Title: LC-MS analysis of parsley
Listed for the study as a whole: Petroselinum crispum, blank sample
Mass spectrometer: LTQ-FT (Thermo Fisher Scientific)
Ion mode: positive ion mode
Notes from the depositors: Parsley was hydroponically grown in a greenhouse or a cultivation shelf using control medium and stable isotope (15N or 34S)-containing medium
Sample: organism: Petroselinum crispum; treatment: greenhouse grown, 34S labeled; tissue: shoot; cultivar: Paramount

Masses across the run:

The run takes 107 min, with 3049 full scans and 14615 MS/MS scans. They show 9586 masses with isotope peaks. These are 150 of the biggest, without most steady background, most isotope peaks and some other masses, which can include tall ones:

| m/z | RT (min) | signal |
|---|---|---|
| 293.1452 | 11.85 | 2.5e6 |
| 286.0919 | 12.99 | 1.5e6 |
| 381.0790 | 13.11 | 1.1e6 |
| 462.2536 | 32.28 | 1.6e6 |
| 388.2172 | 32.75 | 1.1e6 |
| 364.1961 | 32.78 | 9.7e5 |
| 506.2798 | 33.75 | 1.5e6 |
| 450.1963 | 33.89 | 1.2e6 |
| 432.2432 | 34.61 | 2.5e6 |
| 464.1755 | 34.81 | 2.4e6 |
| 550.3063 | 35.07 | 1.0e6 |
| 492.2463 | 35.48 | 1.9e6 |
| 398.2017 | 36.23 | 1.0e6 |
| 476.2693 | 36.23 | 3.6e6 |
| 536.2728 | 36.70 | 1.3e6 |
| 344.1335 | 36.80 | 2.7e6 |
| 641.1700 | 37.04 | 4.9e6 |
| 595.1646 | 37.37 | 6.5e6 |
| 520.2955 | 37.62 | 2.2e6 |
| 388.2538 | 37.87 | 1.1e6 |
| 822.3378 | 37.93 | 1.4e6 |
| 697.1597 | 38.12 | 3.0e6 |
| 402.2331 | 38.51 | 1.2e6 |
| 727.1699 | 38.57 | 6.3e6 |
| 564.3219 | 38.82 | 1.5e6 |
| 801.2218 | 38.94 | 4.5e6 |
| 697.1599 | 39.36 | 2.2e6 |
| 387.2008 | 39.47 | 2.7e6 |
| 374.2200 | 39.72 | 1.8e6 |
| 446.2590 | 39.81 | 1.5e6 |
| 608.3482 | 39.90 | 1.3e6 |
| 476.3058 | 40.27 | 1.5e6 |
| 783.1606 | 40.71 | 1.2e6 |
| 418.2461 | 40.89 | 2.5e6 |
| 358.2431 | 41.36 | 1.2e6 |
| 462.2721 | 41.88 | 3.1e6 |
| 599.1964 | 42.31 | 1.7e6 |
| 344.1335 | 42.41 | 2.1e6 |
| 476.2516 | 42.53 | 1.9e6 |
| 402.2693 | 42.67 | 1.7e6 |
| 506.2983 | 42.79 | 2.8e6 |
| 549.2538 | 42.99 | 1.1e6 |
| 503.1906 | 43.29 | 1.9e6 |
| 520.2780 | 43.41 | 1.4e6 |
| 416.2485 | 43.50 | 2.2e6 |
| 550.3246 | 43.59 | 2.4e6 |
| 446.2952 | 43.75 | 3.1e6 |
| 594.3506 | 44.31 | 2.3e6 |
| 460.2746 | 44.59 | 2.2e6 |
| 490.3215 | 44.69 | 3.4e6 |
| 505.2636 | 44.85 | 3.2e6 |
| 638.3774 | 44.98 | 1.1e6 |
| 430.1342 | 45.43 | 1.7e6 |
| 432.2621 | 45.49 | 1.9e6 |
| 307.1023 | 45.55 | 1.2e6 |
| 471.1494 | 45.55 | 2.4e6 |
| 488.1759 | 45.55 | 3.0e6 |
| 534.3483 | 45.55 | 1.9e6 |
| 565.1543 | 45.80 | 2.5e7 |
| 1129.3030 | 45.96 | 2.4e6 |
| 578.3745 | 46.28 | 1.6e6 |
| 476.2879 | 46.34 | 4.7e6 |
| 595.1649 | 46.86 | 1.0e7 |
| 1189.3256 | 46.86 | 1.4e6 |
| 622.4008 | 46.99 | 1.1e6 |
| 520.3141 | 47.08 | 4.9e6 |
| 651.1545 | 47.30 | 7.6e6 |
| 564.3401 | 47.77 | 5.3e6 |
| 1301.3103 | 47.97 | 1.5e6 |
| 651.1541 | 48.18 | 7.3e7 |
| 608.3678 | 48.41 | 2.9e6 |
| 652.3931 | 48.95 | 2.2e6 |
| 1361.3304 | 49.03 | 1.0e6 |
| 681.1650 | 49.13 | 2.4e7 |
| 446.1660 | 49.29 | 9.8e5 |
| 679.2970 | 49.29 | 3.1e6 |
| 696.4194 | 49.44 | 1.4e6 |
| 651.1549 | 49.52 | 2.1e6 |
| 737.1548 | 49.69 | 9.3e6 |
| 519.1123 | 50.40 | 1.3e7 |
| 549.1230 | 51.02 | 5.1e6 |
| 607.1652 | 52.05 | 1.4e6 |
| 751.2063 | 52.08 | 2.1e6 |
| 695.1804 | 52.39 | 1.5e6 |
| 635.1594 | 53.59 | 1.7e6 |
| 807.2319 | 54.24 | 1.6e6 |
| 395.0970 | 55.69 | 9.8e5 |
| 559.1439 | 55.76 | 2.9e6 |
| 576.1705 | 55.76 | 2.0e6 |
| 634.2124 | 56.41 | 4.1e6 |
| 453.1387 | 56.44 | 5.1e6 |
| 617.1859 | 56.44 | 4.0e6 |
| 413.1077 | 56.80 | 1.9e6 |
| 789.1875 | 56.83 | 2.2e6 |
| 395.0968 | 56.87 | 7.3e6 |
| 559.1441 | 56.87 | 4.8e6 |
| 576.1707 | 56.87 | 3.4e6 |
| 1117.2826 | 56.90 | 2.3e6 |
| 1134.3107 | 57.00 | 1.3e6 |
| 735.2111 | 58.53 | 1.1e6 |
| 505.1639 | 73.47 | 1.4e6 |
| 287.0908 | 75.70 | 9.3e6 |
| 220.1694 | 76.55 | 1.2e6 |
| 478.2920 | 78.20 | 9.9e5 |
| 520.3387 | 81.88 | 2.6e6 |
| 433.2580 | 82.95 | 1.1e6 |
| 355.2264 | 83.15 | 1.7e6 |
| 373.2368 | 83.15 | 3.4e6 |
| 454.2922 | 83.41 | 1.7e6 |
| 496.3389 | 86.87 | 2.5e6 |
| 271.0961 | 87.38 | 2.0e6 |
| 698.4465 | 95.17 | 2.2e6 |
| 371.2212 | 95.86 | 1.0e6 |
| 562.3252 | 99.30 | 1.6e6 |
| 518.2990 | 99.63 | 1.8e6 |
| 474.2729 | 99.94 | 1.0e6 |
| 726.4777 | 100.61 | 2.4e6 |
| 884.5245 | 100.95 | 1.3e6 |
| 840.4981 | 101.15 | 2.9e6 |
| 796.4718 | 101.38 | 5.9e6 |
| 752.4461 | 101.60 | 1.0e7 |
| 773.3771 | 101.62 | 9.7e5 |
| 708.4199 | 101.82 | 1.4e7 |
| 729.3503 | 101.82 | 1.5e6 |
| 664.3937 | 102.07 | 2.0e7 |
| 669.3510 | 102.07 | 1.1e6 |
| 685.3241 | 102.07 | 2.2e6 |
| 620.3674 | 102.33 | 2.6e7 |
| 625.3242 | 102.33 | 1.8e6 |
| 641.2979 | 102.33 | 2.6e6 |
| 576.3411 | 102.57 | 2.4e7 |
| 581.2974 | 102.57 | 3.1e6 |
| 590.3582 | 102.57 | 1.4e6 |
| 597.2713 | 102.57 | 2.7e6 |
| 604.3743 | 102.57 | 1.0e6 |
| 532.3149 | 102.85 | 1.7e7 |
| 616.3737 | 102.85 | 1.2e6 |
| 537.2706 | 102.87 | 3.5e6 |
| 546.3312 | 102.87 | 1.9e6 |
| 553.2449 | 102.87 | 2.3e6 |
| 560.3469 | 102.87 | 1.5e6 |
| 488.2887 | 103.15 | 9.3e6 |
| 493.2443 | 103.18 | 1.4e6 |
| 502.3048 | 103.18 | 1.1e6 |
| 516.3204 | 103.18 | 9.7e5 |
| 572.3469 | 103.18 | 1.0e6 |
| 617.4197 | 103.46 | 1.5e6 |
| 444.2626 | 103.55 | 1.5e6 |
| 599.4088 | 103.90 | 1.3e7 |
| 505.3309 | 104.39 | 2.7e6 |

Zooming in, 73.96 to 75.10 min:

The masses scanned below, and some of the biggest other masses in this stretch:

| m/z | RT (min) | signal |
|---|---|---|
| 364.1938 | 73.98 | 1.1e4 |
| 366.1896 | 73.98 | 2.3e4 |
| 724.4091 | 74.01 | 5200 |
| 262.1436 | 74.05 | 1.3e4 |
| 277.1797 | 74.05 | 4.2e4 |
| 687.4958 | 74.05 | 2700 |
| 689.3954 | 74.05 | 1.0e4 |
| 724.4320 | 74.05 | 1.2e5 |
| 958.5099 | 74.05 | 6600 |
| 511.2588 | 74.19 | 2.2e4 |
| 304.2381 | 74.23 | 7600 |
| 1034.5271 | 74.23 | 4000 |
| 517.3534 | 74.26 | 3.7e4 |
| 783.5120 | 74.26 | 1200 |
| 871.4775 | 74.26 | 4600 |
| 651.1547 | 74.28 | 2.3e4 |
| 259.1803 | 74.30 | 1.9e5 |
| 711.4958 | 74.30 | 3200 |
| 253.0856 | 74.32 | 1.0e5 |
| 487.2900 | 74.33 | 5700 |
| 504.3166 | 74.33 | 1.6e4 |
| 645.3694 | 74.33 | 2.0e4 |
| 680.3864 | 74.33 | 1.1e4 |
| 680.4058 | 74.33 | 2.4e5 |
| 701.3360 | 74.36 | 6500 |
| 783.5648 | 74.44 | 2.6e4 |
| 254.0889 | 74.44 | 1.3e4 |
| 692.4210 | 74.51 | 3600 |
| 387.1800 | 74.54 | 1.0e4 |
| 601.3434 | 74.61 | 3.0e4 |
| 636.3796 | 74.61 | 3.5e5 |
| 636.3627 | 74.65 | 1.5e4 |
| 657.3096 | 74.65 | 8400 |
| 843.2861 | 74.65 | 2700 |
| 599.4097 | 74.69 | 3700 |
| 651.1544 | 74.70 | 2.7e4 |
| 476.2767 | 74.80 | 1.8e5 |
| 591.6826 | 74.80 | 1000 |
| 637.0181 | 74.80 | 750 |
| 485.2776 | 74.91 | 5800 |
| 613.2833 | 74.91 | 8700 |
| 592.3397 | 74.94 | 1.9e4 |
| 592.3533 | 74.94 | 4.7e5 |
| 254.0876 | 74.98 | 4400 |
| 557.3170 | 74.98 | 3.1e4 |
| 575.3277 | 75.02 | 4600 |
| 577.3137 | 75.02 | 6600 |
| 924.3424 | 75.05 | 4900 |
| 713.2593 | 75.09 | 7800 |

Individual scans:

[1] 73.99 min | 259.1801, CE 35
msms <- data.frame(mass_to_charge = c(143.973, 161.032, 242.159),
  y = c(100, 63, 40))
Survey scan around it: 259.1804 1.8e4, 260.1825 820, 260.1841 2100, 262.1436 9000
Composition C16H23N2O+; not identified further. This scan alone may not settle the call. Much of the strong signal is not assigned to this ion.

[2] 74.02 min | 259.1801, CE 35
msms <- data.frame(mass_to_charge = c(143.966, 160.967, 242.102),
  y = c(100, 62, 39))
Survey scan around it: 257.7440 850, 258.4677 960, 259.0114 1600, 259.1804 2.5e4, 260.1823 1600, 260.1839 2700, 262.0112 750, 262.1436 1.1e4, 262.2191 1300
Composition C16H23N2O+; not identified further. This scan alone may not settle the call. Much of the strong signal is not assigned to this ion.

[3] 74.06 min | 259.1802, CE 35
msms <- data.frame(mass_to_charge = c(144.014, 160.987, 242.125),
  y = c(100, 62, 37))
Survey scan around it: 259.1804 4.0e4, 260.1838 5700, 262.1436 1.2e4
Composition C16H23N2O+; not identified further. This scan alone may not settle the call. Much of the strong signal is not assigned to this ion.

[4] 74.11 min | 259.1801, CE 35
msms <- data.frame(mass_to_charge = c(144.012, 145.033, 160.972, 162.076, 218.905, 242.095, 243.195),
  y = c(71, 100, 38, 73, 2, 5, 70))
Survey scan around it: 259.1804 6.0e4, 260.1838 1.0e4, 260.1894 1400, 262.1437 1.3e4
Composition C16H23N2O+; not identified further. This scan alone may not settle the call. Much of the strong signal is not assigned to this ion.

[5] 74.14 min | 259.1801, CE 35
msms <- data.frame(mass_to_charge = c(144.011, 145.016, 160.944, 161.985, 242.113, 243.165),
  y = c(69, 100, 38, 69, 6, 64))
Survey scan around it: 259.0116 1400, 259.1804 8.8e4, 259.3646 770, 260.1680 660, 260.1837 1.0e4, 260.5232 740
Composition C16H23N2O+; not identified further. This scan alone may not settle the call. Much of the strong signal is not assigned to this ion.

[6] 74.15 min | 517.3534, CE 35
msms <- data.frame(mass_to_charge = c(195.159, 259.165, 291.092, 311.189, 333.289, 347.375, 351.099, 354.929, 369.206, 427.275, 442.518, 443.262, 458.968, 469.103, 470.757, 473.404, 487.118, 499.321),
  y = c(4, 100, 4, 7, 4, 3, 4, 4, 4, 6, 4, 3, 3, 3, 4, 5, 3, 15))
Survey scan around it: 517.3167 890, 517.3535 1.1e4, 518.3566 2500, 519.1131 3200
Ion formula probably C32H45N4O2+. This ion alone may not settle the call.

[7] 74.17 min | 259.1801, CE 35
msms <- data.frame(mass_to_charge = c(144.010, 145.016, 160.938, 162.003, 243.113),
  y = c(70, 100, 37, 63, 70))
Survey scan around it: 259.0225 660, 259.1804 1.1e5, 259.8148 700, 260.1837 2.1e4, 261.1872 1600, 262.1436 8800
Composition C16H23N2O+; not identified further. This scan alone may not settle the call. Much of the strong signal is not assigned to this ion.

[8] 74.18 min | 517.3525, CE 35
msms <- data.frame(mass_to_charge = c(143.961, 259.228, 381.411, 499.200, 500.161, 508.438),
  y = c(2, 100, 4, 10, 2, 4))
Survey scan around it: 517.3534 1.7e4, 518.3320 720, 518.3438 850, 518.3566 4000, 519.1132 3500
Ion formula probably C32H45N4O2+. This ion alone may not settle the call.

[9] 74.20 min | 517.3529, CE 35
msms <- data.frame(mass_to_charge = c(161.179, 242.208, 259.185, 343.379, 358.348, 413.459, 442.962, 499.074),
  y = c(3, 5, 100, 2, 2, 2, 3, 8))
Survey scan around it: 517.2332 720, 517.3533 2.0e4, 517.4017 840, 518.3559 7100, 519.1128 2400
Ion formula probably C32H45N4O2+. This ion alone may not settle the call. Much of the strong signal is not assigned to this ion.

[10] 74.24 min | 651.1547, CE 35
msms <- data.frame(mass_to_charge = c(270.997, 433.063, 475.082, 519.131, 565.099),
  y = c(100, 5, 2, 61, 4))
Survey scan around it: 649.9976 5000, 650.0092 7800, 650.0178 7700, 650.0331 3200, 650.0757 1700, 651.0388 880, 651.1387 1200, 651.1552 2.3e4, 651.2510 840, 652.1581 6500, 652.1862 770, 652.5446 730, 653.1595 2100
Composition C29H31O17+; not identified further. This scan alone may not settle the call. Much of the strong signal is not assigned to this ion.

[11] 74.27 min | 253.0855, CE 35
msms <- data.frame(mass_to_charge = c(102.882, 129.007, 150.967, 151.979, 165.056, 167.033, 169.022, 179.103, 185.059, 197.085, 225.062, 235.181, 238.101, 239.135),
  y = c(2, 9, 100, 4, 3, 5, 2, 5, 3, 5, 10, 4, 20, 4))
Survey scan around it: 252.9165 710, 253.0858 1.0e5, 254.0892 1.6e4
Composition C16H13O3+; not identified further. This scan alone may not settle the call. Much of the strong signal is not assigned to this ion.

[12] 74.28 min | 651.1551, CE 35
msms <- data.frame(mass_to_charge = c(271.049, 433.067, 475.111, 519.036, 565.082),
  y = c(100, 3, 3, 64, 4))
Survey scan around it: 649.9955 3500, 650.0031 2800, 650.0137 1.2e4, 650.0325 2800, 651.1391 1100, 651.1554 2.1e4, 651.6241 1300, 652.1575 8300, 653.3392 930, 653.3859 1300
Composition C29H31O17+; not identified further. This scan alone may not settle the call. Much of the strong signal is not assigned to this ion.

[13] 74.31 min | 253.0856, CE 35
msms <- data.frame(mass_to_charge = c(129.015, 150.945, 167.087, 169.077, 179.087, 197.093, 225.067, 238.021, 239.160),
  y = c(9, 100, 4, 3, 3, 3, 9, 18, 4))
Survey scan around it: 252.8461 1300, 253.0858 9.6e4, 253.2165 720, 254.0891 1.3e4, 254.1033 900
Composition C16H13O3+; not identified further. This scan alone may not settle the call. Much of the strong signal is not assigned to this ion.

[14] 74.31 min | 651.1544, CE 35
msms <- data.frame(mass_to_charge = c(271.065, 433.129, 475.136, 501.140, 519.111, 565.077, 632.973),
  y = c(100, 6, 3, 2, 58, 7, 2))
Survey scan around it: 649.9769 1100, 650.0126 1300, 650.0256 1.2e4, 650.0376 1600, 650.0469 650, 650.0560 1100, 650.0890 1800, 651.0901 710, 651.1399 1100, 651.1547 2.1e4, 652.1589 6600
Composition C29H31O17+; not identified further. This scan alone may not settle the call.

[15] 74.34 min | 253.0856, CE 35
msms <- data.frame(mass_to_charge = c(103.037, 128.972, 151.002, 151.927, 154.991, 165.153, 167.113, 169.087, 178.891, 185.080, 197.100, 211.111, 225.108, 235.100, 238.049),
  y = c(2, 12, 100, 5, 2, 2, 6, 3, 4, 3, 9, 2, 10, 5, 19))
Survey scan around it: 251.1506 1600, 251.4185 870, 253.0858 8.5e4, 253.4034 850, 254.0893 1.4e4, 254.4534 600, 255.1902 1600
Composition C16H13O3+; not identified further. This scan alone may not settle the call. Much of the strong signal is not assigned to this ion.

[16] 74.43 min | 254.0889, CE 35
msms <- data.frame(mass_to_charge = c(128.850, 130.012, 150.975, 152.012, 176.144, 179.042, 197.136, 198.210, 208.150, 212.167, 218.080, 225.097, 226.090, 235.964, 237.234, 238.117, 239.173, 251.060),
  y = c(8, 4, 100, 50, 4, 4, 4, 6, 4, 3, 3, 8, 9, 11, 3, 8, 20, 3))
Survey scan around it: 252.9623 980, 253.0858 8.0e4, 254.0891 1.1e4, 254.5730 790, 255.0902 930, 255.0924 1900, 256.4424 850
Ion formula probably C16H13O3+. What was isolated is the M+1 isotope of that ion.

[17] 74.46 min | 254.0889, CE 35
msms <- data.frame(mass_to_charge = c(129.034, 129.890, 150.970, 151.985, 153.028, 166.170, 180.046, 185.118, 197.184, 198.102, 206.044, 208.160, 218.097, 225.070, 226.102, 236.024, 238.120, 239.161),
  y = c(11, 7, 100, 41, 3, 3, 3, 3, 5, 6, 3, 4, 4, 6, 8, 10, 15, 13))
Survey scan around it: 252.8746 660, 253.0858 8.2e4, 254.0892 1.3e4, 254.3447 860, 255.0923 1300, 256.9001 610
Ion formula probably C16H13O3+. What was isolated is the M+1 isotope of that ion.

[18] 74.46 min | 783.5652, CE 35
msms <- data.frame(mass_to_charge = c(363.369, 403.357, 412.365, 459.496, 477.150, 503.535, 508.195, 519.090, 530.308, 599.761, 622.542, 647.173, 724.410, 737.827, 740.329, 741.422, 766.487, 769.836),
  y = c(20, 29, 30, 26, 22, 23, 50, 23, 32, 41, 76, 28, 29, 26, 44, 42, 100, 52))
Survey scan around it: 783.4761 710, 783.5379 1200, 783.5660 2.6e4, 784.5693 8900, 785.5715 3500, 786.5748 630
Ion formula probably C43H80N2O8P+. Much of the strong signal is not assigned to this ion.

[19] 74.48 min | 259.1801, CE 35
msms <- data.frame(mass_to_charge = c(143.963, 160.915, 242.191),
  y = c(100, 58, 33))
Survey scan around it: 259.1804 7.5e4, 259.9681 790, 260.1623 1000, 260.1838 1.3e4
Composition C16H23N2O+; not identified further. This scan alone may not settle the call. Much of the strong signal is not assigned to this ion.

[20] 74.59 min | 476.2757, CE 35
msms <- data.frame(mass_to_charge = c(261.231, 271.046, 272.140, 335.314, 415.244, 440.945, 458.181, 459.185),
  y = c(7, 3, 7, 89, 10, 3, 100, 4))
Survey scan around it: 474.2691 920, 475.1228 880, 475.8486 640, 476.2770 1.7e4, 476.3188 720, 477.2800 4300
Composition C23H43NO7P+; not identified further. This scan alone may not settle the call. Much of the strong signal is not assigned to this ion.

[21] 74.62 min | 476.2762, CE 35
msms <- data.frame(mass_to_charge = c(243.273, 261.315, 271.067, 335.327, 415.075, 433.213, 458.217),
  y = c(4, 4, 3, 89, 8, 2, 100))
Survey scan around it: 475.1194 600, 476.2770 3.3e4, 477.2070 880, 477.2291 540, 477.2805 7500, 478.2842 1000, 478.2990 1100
Composition C23H43NO7P+; not identified further. This scan alone may not settle the call. Much of the strong signal is not assigned to this ion.

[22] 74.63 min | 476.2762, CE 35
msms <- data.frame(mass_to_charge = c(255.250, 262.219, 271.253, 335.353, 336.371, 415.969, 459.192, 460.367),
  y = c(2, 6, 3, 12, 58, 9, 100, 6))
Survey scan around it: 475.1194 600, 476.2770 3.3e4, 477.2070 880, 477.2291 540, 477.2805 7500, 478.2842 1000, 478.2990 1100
Composition C23H43NO7P+; not identified further. This scan alone may not settle the call. Much of the strong signal is not assigned to this ion.

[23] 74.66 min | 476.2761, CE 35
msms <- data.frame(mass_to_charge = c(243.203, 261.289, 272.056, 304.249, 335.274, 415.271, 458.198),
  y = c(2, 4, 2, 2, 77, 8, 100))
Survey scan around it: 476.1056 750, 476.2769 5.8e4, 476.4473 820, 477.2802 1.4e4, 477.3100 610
Composition C23H43NO7P+; not identified further. This scan alone may not settle the call. Much of the strong signal is not assigned to this ion.

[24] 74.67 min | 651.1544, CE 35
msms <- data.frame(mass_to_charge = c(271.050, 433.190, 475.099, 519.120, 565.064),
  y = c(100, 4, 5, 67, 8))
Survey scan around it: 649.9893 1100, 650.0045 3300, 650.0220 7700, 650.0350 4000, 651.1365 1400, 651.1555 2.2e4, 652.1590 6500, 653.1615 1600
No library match. Formula candidates: C23H32N4O16P+, score 0.09.

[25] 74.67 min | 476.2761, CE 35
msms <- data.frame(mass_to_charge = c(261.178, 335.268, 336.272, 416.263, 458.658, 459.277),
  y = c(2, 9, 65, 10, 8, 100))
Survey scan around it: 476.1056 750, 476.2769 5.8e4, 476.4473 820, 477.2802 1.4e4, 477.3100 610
Composition C23H43NO7P+; not identified further. This scan alone may not settle the call.

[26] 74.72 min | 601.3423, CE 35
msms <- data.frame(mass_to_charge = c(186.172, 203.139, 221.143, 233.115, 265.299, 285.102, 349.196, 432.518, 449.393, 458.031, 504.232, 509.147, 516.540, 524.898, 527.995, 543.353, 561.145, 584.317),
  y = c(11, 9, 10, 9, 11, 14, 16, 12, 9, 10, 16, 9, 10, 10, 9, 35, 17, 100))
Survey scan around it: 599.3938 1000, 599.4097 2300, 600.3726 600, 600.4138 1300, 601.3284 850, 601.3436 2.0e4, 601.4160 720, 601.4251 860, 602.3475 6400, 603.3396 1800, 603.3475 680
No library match. Formula candidates: C32H49N4O5S+, score 0.26. Mass differences fit NH3 to 584.317.

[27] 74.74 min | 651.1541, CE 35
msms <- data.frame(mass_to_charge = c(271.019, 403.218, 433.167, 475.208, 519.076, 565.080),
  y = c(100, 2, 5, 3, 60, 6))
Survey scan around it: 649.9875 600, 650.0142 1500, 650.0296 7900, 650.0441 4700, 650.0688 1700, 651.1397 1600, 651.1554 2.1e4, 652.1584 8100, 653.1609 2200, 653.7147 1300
Composition C29H31O17+; not identified further. This scan alone may not settle the call. Much of the strong signal is not assigned to this ion.

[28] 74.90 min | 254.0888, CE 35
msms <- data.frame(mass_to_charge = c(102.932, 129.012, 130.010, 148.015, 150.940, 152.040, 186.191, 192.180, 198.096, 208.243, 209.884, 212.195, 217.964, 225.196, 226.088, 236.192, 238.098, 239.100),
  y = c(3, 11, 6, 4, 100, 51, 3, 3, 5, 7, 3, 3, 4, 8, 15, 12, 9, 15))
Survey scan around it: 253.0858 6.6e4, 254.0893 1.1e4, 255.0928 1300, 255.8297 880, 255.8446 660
Ion formula probably C16H13O3+. What was isolated is the M+1 isotope of that ion.

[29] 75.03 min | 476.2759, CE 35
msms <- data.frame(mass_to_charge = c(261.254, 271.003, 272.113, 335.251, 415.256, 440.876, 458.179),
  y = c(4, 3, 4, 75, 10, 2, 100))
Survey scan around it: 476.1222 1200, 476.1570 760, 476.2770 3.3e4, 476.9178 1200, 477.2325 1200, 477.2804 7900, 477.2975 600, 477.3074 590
Composition C23H43NO7P+; not identified further. This scan alone may not settle the call. Much of the strong signal is not assigned to this ion.

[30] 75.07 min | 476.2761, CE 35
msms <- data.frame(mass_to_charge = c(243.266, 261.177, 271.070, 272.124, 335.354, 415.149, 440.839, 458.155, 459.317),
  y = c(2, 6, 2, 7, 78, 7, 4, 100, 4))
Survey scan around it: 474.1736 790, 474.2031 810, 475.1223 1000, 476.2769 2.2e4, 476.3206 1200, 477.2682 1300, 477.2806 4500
Composition C23H43NO7P+; not identified further. This scan alone may not settle the call. Much of the strong signal is not assigned to this ion.

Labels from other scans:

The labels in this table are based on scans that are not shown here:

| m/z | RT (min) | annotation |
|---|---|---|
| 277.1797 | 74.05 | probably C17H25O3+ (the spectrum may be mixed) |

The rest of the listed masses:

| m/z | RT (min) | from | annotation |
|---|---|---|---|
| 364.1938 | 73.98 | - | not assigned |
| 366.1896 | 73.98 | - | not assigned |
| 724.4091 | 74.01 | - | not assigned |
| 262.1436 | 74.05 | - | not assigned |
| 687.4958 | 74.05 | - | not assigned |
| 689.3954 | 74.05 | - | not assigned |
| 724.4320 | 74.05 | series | likely an ethoxylated polymer, one of a series 44.026 Da apart in neutral mass |
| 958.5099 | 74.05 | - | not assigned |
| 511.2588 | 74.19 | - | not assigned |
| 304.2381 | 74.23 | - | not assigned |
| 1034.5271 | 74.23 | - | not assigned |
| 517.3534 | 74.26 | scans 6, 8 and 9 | tentatively C32H45N4O2+ |
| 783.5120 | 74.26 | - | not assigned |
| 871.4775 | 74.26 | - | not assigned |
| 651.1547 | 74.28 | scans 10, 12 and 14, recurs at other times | probably C29H31O17+ (the spectrum may be mixed) (perhaps background, or a peak's tail) |
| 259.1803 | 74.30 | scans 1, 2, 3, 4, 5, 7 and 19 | probably C16H23N2O+ (the spectrum may be mixed) |
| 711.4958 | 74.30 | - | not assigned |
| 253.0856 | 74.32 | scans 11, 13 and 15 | probably C16H13O3+ (the spectrum may be mixed) |
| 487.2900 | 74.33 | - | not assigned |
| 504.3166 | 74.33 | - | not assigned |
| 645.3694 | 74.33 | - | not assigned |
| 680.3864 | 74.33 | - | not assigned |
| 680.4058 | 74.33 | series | likely an ethoxylated polymer, one of a series 44.026 Da apart in neutral mass |
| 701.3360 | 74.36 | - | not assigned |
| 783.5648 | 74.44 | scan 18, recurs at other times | tentatively C43H80N2O8P+ (the spectrum may be mixed) (perhaps background, or a peak's tail) |
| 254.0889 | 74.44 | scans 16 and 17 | perhaps an isotope peak of C16H13O3+ |
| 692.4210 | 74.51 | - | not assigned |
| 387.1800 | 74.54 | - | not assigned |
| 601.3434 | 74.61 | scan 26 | not assigned |
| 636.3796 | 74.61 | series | likely an ethoxylated polymer, one of a series 44.026 Da apart in neutral mass |
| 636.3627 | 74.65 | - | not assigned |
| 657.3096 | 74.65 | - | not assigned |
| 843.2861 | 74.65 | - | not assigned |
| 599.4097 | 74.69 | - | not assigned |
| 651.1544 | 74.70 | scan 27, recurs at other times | probably C29H31O17+ (the spectrum may be mixed) (perhaps background, or a peak's tail) |
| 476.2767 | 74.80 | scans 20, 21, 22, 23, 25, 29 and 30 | probably C23H43NO7P+ (the spectrum may be mixed) |
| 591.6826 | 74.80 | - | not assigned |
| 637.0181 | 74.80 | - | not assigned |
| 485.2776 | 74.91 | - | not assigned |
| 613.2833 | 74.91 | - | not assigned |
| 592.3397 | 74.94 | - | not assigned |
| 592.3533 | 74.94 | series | likely an ethoxylated polymer, one of a series 44.026 Da apart in neutral mass |
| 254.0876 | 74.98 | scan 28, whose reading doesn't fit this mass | not assigned |
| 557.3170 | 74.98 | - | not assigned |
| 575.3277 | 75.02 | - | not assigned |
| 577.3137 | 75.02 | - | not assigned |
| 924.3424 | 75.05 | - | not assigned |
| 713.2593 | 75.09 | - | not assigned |